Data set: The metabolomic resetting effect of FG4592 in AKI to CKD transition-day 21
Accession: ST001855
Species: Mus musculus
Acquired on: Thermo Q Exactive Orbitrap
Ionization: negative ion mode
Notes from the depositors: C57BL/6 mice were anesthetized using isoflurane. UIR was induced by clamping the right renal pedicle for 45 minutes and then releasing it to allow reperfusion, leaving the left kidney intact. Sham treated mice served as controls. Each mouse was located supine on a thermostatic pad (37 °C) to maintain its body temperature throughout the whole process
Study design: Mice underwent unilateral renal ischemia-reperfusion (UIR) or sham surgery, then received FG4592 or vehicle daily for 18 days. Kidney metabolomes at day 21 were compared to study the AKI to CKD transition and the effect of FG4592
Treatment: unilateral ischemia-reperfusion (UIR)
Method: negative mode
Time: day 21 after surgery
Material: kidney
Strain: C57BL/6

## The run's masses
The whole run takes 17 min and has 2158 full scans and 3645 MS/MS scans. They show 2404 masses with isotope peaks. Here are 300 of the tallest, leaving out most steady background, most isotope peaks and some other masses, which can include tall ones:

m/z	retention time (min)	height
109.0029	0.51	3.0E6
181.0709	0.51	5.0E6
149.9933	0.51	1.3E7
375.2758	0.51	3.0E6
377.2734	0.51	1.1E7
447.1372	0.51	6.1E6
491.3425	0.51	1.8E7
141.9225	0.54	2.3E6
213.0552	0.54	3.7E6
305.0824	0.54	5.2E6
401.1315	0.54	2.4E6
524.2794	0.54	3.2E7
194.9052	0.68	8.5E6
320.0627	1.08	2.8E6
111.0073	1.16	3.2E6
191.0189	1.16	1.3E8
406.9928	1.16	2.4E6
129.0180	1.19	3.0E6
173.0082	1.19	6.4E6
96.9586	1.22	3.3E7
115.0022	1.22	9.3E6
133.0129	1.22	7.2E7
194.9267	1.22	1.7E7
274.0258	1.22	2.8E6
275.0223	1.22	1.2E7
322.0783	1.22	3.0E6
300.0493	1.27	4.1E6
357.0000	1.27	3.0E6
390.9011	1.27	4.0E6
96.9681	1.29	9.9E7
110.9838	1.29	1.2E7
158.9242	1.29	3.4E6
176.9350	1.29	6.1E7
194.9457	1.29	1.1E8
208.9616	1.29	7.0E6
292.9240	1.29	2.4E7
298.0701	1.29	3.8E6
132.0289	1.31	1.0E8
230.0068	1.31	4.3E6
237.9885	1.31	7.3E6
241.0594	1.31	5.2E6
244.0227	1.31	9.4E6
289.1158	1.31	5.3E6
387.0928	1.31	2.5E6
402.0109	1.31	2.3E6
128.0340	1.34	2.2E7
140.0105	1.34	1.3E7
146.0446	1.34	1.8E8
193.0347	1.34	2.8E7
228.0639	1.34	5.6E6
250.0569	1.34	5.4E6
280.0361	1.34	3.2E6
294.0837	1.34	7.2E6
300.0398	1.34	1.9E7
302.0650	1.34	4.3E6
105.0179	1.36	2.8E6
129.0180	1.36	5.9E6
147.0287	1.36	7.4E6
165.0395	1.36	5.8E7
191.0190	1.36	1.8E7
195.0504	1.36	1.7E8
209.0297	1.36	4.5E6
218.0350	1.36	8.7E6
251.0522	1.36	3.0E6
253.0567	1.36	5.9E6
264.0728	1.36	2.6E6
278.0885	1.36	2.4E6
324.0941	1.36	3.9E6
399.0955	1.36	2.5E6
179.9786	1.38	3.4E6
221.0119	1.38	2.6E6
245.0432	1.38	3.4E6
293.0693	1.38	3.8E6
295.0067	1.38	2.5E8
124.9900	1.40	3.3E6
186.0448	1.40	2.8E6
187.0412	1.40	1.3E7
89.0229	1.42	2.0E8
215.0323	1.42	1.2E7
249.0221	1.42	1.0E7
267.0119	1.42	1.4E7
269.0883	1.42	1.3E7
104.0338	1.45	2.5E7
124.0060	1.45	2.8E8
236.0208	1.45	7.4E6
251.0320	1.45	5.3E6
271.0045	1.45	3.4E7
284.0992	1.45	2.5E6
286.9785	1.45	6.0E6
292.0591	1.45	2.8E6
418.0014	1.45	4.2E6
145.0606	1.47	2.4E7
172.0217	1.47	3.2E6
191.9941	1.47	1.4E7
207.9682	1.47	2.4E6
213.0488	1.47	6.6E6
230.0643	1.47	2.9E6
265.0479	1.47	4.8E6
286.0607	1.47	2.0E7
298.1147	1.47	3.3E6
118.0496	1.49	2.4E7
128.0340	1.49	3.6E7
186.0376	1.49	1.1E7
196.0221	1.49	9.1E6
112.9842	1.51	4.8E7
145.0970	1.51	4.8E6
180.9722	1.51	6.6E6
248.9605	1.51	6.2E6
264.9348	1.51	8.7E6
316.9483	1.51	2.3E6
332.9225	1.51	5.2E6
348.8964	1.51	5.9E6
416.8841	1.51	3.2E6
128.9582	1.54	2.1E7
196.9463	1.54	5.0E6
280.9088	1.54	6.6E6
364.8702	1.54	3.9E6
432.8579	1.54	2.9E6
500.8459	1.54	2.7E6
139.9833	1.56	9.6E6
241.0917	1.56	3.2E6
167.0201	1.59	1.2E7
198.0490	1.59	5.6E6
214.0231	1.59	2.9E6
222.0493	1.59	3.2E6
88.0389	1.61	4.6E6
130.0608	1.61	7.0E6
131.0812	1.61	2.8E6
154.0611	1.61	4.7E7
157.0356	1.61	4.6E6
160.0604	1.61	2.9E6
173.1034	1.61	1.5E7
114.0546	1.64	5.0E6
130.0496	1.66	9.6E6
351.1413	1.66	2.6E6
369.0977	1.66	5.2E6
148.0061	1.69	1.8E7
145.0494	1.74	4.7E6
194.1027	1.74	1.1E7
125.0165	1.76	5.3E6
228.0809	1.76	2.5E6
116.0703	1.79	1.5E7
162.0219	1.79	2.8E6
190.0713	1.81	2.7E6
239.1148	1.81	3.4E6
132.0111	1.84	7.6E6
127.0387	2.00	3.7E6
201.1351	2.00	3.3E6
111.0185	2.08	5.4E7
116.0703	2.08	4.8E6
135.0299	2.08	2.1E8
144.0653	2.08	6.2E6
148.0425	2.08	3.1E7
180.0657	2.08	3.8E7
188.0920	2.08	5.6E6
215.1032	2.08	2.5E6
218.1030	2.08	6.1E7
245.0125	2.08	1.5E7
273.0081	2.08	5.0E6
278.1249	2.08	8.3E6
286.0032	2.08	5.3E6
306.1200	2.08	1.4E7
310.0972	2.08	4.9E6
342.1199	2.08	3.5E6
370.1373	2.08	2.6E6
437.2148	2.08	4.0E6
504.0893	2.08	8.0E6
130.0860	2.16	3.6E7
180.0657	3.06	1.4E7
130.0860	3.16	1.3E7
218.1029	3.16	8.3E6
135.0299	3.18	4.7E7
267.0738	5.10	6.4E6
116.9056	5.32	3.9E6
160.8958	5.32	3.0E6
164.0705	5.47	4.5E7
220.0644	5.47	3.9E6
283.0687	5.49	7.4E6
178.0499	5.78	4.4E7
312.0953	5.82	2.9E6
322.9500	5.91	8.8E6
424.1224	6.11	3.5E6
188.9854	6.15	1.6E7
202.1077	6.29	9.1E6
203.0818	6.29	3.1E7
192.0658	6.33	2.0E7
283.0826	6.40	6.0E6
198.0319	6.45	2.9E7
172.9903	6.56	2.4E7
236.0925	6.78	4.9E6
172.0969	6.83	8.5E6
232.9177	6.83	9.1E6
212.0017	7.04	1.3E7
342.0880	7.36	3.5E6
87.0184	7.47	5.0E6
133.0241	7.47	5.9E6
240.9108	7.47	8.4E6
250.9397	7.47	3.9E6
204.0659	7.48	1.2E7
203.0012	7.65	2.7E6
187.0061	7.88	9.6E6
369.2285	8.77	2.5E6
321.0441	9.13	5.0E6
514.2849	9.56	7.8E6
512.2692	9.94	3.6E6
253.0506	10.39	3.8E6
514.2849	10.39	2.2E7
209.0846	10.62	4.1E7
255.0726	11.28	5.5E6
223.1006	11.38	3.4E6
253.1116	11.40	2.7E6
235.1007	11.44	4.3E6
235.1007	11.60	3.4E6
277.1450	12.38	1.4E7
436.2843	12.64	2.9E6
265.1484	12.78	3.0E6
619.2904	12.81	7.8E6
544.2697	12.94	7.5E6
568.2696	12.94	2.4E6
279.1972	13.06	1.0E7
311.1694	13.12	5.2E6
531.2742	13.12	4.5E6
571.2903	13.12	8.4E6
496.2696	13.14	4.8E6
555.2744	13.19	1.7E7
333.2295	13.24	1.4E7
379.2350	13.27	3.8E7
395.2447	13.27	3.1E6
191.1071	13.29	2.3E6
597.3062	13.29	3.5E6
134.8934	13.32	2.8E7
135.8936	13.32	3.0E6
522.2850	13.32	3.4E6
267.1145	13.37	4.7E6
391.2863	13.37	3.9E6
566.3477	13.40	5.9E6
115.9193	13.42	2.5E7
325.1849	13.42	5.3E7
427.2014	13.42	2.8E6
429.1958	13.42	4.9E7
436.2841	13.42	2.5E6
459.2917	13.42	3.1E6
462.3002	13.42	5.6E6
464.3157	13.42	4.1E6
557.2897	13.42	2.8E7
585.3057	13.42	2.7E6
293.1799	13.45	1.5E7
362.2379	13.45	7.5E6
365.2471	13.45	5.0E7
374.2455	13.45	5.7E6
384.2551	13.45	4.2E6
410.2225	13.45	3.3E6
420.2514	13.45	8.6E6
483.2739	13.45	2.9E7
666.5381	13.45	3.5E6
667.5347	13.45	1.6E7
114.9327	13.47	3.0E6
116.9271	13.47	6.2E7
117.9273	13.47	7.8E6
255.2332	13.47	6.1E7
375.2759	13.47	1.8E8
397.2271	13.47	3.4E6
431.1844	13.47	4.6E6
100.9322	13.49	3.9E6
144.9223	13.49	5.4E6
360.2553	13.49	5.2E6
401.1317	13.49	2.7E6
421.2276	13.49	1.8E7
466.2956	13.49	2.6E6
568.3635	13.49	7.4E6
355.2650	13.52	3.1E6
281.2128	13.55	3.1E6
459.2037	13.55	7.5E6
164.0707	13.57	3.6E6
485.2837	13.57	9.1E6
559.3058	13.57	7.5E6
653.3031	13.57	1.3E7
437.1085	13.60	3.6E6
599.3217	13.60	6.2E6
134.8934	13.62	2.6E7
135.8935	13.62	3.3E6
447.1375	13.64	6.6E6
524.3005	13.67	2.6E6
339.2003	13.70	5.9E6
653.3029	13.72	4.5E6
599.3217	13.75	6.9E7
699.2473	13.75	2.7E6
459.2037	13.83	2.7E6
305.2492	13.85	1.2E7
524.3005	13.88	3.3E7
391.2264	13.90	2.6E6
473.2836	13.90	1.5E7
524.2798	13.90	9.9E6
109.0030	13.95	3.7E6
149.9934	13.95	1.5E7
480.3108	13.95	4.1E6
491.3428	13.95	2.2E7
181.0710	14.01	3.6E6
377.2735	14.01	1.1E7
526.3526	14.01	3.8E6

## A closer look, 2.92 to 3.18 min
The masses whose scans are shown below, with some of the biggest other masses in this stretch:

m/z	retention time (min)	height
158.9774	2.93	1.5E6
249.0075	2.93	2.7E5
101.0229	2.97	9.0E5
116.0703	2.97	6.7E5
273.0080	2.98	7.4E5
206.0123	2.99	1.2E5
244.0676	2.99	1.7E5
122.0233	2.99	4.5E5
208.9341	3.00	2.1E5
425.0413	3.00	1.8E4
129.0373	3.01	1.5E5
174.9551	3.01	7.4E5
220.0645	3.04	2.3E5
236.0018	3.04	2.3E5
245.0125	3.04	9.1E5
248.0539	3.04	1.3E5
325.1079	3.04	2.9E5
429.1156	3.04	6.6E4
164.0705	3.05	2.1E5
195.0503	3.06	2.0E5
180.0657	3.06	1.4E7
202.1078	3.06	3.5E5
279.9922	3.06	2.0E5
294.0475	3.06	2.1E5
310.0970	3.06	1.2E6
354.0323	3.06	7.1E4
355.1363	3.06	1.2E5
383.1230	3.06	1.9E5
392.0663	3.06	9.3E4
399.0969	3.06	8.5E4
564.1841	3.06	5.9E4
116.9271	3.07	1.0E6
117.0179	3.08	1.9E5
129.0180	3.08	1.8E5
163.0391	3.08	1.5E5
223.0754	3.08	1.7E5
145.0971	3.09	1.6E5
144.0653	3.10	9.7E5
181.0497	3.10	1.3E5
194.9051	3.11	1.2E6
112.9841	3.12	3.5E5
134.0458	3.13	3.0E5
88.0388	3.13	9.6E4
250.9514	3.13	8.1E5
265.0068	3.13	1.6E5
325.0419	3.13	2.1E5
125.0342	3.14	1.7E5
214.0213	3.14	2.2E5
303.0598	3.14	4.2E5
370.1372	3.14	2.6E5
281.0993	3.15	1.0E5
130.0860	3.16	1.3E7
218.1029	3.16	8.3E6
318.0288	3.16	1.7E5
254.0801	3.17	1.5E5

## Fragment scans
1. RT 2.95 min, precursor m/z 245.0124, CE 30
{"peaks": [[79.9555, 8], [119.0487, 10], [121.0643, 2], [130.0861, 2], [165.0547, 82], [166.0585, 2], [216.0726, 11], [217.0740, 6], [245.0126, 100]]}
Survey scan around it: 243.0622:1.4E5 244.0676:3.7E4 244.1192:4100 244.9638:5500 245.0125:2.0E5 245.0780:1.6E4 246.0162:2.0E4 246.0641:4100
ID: Fragments: 165.0547 C9H9O3-, 119.0487 C8H7O-. Ion C9H9O6S-, likely [M-H]- of C9H10O6S; structure open. Class: Phenylpropanoic acids.
Ranked candidates for C9H10O6S [M-H]-:
  3-[4-(sulfooxy)phenyl]propanoic acid, O=C(O)CCc1ccc(OS(=O)(=O)O)cc1 (0.07)
  3-(3-Hydroxyphenyl)propionic acid sulfate, O=C(O)CCc1cccc(OS(=O)(=O)O)c1 (0.04)
  other (0.89)

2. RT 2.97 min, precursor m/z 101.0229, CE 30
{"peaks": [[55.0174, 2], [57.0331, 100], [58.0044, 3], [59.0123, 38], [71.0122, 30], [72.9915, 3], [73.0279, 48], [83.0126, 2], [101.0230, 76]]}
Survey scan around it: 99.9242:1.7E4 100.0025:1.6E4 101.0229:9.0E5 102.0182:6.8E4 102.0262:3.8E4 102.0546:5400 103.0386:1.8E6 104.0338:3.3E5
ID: Composition C4H5O3-; not identified further.

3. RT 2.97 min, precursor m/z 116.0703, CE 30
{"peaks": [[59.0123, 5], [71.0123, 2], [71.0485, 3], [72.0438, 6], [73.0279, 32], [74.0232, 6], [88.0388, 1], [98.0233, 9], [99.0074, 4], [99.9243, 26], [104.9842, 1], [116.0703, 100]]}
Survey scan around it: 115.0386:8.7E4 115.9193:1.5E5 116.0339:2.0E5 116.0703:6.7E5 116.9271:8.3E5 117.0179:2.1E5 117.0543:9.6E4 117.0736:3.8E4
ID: Peaks explained: 74.0232 C2H4NO2-, 73.0279 C3H5O2-, 72.0438 C3H6NO-, 71.0485 C4H7O-, 71.0123 C3H3O2-, 59.0123 C2H3O2-. Ion C5H10NO2-, likely [M-H]- of C5H11NO2; structure open. Class: Carboxylic acids and derivatives.
Ranked candidates for C5H11NO2 [M-H]-:
  VALINE, CC(C)C(N)C(=O)O (0.10)
  other (0.90)

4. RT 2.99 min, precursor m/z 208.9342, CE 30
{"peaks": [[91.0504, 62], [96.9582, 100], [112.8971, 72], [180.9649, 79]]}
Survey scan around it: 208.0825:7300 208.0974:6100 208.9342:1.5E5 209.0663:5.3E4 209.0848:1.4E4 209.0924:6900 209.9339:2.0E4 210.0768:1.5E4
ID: Reads as inorganic or metal-containing ion.

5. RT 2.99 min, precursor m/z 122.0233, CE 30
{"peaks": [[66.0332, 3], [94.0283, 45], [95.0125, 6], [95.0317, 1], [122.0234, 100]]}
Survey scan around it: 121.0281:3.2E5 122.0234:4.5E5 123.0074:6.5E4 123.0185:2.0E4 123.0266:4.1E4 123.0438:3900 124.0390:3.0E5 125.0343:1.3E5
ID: Mass differences fit HCN to 95.0125, CO to 94.0283. Fragment formulas: 95.0125 C5H3O2-, 94.0283 C5H4NO-. Ion C6H4NO2-, likely [M-H]- of C6H5NO2; structure open.

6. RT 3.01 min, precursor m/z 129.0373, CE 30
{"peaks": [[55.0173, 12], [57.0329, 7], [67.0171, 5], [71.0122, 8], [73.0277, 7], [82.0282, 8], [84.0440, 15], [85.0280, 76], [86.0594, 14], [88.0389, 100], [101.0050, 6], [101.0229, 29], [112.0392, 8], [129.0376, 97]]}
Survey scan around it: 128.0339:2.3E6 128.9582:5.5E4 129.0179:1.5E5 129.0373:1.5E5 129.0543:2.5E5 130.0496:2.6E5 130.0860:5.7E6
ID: Best ion formula, uncertain: C5H6NO3-. What was isolated is the M+1 isotope of that ion. The spectrum may be mixed.

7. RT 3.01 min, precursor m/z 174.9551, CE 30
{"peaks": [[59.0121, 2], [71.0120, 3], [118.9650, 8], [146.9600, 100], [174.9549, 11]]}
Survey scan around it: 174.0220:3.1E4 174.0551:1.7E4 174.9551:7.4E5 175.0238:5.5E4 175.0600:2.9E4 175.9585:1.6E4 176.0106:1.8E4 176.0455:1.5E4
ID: Reads as inorganic or metal-containing ion.

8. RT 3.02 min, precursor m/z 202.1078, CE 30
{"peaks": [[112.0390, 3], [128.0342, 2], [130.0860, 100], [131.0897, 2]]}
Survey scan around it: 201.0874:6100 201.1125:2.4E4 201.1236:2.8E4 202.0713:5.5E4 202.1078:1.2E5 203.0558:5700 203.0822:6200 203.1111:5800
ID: Ion C9H16NO4-, likely [M-H]- of C9H17NO4; structure open. Class: Carboxylic acids and derivatives.
Ranked candidates for C9H17NO4 [M-H]-:
  2-(2-carboxyethylamino)-4-methylpentanoic acid, CC(C)CC(NCCC(=O)O)C(=O)O (0.10)
  2-(2-carboxyethylamino)-3-methylpentanoic acid, CCC(C)C(NCCC(=O)O)C(=O)O (0.04)
  other (0.86)

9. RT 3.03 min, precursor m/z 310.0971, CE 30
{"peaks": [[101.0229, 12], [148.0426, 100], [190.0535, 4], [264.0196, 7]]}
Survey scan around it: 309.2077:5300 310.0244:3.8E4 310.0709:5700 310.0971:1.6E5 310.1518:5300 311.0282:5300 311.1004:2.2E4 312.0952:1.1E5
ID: Assigned product ions: 148.0426 C5H10NO2S-, 101.0229 C4H5O3-. Ion C11H20NO7S-, likely [M-H]- of C11H21NO7S; structure open.

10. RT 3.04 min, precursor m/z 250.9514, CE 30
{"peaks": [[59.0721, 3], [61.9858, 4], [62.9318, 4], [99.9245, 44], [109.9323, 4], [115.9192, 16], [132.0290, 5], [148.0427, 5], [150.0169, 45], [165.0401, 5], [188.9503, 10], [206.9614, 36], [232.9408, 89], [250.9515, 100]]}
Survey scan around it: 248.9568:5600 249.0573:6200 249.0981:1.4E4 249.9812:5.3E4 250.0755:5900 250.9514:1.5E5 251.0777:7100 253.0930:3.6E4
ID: Reads as inorganic or metal-containing ion.

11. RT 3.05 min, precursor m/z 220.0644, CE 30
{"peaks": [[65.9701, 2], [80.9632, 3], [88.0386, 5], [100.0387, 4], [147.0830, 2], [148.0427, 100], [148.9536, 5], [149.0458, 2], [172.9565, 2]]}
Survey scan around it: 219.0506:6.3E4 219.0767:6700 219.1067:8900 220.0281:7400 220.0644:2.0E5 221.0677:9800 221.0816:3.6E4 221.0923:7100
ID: Peaks explained: 148.0427 C5H10NO2S-, 88.0386 C3H6NO2-. Composition C8H14NO4S-; not identified further.

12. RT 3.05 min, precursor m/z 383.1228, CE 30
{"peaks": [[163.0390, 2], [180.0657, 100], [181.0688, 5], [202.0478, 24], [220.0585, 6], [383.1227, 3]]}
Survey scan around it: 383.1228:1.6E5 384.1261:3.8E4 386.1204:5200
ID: Tentative formulas, best first: C20H19N2O6- 0.35.

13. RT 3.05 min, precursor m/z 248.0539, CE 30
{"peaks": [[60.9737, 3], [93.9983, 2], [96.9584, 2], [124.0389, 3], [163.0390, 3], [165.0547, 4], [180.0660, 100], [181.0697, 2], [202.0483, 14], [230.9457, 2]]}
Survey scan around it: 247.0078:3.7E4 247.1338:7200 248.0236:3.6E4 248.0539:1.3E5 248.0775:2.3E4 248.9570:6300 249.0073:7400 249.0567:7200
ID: Mass differences fit CH2O2 to 202.0483. Best ion formula, uncertain: C10H11NNaO5-. Another ion of the same compound would help confirm this.

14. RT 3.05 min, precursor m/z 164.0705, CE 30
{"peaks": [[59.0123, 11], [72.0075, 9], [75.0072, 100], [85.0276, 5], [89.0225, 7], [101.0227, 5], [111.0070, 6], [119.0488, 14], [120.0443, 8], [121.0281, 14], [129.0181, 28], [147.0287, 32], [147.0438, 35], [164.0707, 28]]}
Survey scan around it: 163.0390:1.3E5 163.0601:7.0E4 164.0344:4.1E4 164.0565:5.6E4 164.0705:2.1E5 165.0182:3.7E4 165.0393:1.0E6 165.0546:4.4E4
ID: Mass differences fit NH3 to 147.0438, CH3NO to 119.0488. Fragments: 147.0438 C9H7O2-, 121.0281 C7H5O2-, 119.0488 C8H7O-. Composition C9H10NO2-; not identified further. Much of the strong signal is not assigned to this ion.

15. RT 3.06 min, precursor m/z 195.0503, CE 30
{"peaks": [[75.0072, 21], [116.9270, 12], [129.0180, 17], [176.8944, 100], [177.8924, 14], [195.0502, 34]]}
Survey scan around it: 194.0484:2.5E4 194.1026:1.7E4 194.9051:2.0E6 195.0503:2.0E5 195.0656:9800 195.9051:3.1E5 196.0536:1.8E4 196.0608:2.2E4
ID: Assigned product ions: 129.0180 C5H5O4-, 75.0072 C2H3O3-. Best ion formula, uncertain: C6H11O7-. The spectrum may be mixed.

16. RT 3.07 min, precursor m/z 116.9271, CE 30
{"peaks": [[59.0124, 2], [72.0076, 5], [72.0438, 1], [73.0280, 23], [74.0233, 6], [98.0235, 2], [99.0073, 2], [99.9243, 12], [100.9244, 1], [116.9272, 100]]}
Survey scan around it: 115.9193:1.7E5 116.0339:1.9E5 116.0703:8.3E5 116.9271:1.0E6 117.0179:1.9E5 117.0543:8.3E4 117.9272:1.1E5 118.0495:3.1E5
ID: Not annotated.

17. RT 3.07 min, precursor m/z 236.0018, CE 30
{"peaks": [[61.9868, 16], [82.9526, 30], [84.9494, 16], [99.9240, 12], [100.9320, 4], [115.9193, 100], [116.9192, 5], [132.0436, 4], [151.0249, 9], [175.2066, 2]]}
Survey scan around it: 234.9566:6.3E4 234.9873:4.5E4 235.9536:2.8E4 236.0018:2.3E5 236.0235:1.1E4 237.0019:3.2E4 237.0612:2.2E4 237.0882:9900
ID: Reads as inorganic or metal-containing ion.

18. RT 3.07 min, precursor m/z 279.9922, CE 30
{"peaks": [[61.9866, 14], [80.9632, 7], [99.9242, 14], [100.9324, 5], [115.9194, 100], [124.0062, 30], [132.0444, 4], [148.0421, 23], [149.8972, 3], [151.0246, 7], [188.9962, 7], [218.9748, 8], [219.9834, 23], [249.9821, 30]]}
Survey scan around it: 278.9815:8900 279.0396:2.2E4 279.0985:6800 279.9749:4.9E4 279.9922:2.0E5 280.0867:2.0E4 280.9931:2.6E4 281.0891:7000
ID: Reads as inorganic or metal-containing ion.

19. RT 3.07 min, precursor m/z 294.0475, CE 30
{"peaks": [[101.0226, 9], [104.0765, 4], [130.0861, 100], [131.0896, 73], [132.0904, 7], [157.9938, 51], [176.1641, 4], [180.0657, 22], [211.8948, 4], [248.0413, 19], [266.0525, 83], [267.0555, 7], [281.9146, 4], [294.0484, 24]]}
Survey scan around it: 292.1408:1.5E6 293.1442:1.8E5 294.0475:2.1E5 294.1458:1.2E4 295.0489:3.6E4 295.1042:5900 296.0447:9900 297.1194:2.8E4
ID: Mass differences fit CO to 266.0525, CH2O2 to 248.0413.

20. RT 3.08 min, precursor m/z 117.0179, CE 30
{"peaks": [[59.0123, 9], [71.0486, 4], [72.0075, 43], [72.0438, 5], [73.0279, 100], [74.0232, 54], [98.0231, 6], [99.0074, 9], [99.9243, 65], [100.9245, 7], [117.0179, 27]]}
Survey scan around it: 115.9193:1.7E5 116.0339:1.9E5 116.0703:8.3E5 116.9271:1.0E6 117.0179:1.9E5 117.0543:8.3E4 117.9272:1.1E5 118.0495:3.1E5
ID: Mass differences fit CO2 to 73.0279. Low-mass fragments fit 73.0279 C3H5O2-, 72.0075 C2H2NO2-, 59.0123 C2H3O2-. The spectrum may be mixed.

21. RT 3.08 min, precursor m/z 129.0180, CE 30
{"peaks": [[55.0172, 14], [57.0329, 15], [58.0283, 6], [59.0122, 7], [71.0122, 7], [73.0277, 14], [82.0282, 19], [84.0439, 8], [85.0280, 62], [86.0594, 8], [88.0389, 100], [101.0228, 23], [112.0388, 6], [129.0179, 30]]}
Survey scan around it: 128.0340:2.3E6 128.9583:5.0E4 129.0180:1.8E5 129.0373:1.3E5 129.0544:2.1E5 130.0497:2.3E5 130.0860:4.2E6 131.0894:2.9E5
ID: Mass differences fit CO2 to 85.0280. Peaks explained: 101.0228 C4H5O3-, 85.0280 C4H5O2-, 57.0329 C3H5O-. Composition C5H5O4-; not identified further. The spectrum may be mixed.

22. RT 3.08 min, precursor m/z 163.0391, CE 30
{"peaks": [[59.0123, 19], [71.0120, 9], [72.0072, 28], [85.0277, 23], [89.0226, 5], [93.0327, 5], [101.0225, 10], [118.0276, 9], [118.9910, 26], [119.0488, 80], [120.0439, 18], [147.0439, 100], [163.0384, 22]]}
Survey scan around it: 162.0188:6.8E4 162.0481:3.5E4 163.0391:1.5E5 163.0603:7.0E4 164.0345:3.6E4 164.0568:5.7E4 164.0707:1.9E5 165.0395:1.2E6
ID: Mass differences fit CO2 to 119.0488. Assigned product ions: 119.0488 C8H7O-, 93.0327 C6H5O-, 71.0120 C3H3O2-, 59.0123 C2H3O2-. Composition C9H7O3-; not identified further.

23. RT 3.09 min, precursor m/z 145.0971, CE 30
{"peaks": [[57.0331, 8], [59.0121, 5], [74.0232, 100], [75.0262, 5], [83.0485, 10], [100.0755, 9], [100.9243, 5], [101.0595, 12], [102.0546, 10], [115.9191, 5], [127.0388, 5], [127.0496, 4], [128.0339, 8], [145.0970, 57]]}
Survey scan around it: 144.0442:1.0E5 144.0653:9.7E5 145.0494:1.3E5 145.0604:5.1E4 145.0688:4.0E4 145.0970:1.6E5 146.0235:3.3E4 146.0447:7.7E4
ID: Ion C6H13N2O2-, likely [M-H]- of C6H14N2O2; structure open. A better scan would help confirm this. The spectrum may be mixed.

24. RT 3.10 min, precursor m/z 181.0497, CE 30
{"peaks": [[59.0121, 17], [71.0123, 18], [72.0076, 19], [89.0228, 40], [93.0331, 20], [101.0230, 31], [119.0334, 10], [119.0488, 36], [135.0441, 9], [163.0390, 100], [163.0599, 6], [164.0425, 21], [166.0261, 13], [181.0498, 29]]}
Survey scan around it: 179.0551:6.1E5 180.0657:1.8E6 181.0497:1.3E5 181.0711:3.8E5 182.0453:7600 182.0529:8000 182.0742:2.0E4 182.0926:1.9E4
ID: Assigned ions: 163.0390 C9H7O3-, 119.0488 C8H7O-, 101.0230 C4H5O3-, 89.0228 C3H5O3-. Composition C9H9O4-; not identified further.

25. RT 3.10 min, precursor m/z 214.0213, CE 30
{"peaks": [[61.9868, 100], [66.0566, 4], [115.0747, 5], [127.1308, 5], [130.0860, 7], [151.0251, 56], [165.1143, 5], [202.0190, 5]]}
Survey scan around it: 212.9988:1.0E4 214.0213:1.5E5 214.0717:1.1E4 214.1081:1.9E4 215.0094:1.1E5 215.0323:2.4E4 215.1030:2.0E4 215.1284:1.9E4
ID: Tentative formulas, best first: C5H12NO4S2- 0.12.

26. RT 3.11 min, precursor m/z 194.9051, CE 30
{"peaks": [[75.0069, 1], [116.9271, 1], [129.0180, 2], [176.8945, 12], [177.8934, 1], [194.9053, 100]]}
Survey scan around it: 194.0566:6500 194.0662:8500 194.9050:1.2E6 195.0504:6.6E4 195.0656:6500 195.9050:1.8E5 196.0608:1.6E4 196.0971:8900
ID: Reads as inorganic or metal-containing ion. A better scan would help confirm this.

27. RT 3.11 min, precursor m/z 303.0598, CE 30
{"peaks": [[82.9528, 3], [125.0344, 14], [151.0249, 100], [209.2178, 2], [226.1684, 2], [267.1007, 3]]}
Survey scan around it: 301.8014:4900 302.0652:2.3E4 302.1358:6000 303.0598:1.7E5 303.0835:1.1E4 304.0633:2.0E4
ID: Composition C10H7N8O4-; not identified further. A better scan would help confirm this.

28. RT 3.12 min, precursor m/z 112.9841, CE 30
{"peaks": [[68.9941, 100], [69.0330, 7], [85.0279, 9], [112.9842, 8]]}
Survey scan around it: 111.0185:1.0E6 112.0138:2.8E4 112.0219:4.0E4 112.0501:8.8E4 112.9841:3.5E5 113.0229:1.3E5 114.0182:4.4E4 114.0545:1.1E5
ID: Mass differences fit CO2 to 68.9941. Likely Trifluoroacetic acid, O=C(O)C(F)(F)F (C2HF3O2, [M-H]-). Class: Carboxylic acids and derivatives.
Ranked candidates for C2HF3O2 [M-H]-:
  Trifluoroacetic acid, O=C(O)C(F)(F)F (0.82)
  other (0.18)

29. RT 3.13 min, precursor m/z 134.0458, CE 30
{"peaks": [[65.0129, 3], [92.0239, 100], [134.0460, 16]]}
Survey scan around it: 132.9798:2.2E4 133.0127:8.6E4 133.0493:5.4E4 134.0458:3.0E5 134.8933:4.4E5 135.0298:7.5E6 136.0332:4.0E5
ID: Composition C5H4N5-; not identified further. A better scan would help confirm this.

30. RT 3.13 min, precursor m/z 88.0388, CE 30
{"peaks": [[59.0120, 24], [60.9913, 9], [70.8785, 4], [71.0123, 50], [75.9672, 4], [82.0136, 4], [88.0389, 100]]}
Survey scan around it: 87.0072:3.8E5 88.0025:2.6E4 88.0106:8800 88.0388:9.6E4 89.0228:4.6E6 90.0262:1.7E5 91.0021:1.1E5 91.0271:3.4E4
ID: Mass differences fit NH3 to 71.0123. Tentative formulas, best first: C3H6NO2- 0.73. The first would be C3H7NO2 as [M-H]-. Assuming C3H6NO2-: assigned ions: 71.0123 C3H3O2-, 59.0120 C2H3O2-.

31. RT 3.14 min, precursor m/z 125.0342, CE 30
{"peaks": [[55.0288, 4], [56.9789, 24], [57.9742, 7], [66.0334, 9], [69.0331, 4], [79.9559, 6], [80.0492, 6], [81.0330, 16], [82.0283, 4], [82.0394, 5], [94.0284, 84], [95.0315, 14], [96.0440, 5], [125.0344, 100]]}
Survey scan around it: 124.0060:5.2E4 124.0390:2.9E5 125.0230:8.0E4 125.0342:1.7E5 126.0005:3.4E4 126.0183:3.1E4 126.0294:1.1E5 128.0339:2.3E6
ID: Fragments: 69.0331 C4H5O-, 66.0334 C4H4N-. Ion C5H5N2O2-, likely [M-H]- of C5H6N2O2; structure open.

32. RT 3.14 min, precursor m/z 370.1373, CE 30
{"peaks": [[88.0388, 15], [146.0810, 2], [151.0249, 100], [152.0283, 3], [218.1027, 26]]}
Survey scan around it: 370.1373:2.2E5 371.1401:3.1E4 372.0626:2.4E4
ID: Low-mass fragments fit 88.0388 C3H6NO2-. Tentative formulas, best first: C12H25N3O8P- 0.16; C19H20N3O5- 0.13.

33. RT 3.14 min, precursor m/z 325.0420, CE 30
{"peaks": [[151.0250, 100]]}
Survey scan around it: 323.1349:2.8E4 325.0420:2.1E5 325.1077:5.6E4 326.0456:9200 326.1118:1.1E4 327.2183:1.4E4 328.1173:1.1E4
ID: Composition C10H6N8NaO4-; not identified further. Another ion of the same compound would help confirm this.

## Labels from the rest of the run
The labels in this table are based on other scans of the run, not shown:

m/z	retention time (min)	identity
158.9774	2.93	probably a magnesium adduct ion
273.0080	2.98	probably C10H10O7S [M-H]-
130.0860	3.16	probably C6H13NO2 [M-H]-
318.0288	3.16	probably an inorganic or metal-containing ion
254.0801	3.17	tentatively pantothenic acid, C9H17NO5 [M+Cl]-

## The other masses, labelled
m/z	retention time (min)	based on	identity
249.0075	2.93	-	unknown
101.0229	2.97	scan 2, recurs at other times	C4H5O3- (perhaps background, or a peak's tail)
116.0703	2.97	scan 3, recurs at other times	probably C5H11NO2 [M-H]- (perhaps background, or a peak's tail)
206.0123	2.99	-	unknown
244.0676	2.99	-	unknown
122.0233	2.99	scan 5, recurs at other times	probably C6H5NO2 [M-H]- (perhaps background, or a peak's tail)
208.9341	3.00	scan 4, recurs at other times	probably an inorganic or metal-containing ion (perhaps background, or a peak's tail)
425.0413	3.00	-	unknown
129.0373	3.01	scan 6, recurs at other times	perhaps an isotope peak of C5H6NO3- (perhaps background, or a peak's tail)
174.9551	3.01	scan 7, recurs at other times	probably an inorganic or metal-containing ion (perhaps background, or a peak's tail)
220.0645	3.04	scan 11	C8H14NO4S-
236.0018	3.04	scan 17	probably an inorganic or metal-containing ion
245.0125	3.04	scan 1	probably C9H10O6S [M-H]-
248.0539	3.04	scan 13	tentatively C10H11NNaO5-
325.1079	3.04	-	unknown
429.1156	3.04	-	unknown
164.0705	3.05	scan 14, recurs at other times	probably C9H10NO2- (the spectrum may be mixed) (perhaps background, or a peak's tail)
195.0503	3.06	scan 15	tentatively C6H11O7- (the spectrum may be mixed)
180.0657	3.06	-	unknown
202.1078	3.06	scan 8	probably C9H17NO4 [M-H]-
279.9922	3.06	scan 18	probably an inorganic or metal-containing ion
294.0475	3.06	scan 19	unknown
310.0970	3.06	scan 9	probably C11H21NO7S [M-H]-
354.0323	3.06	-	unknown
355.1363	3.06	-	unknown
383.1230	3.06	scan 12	unknown
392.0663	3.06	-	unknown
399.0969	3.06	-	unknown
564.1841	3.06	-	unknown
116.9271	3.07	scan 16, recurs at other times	unknown (perhaps background, or a peak's tail)
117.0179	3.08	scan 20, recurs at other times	unknown (perhaps background, or a peak's tail)
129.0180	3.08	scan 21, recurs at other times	C5H5O4- (the spectrum may be mixed) (perhaps background, or a peak's tail)
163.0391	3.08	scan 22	probably C9H7O3-
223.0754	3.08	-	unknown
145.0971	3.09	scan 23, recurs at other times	probably C6H14N2O2 [M-H]- (the spectrum may be mixed) (perhaps background, or a peak's tail)
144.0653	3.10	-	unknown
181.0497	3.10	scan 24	C9H9O4-
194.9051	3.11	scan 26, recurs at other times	probably an inorganic or metal-containing ion (perhaps background, or a peak's tail)
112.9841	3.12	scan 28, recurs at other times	likely Trifluoroacetic acid, C2HF3O2 [M-H]-, usually a lab contaminant (perhaps background, or a peak's tail)
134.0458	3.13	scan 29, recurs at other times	probably C5H4N5- (perhaps background, or a peak's tail)
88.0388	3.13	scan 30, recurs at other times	unknown (perhaps background, or a peak's tail)
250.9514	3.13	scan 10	probably an inorganic or metal-containing ion
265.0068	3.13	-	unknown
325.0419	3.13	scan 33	probably C10H6N8NaO4-
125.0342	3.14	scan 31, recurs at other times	probably C5H6N2O2 [M-H]- (perhaps background, or a peak's tail)
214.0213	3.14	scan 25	unknown
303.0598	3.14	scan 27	probably C10H7N8O4-
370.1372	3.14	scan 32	unknown
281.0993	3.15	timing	probably [M+NO3]- of the molecule that gives 254.0801 (tentatively pantothenic acid)
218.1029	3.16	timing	probably [M-H]- of the molecule that gives 254.0801 (tentatively pantothenic acid)

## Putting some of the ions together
- At 3.17 min, 3 masses probably come from one molecule, tentatively pantothenic acid (C9H17NO5): 254.0801 [M+Cl]-, 218.1029 [M-H]- and 281.0993 [M+NO3]-.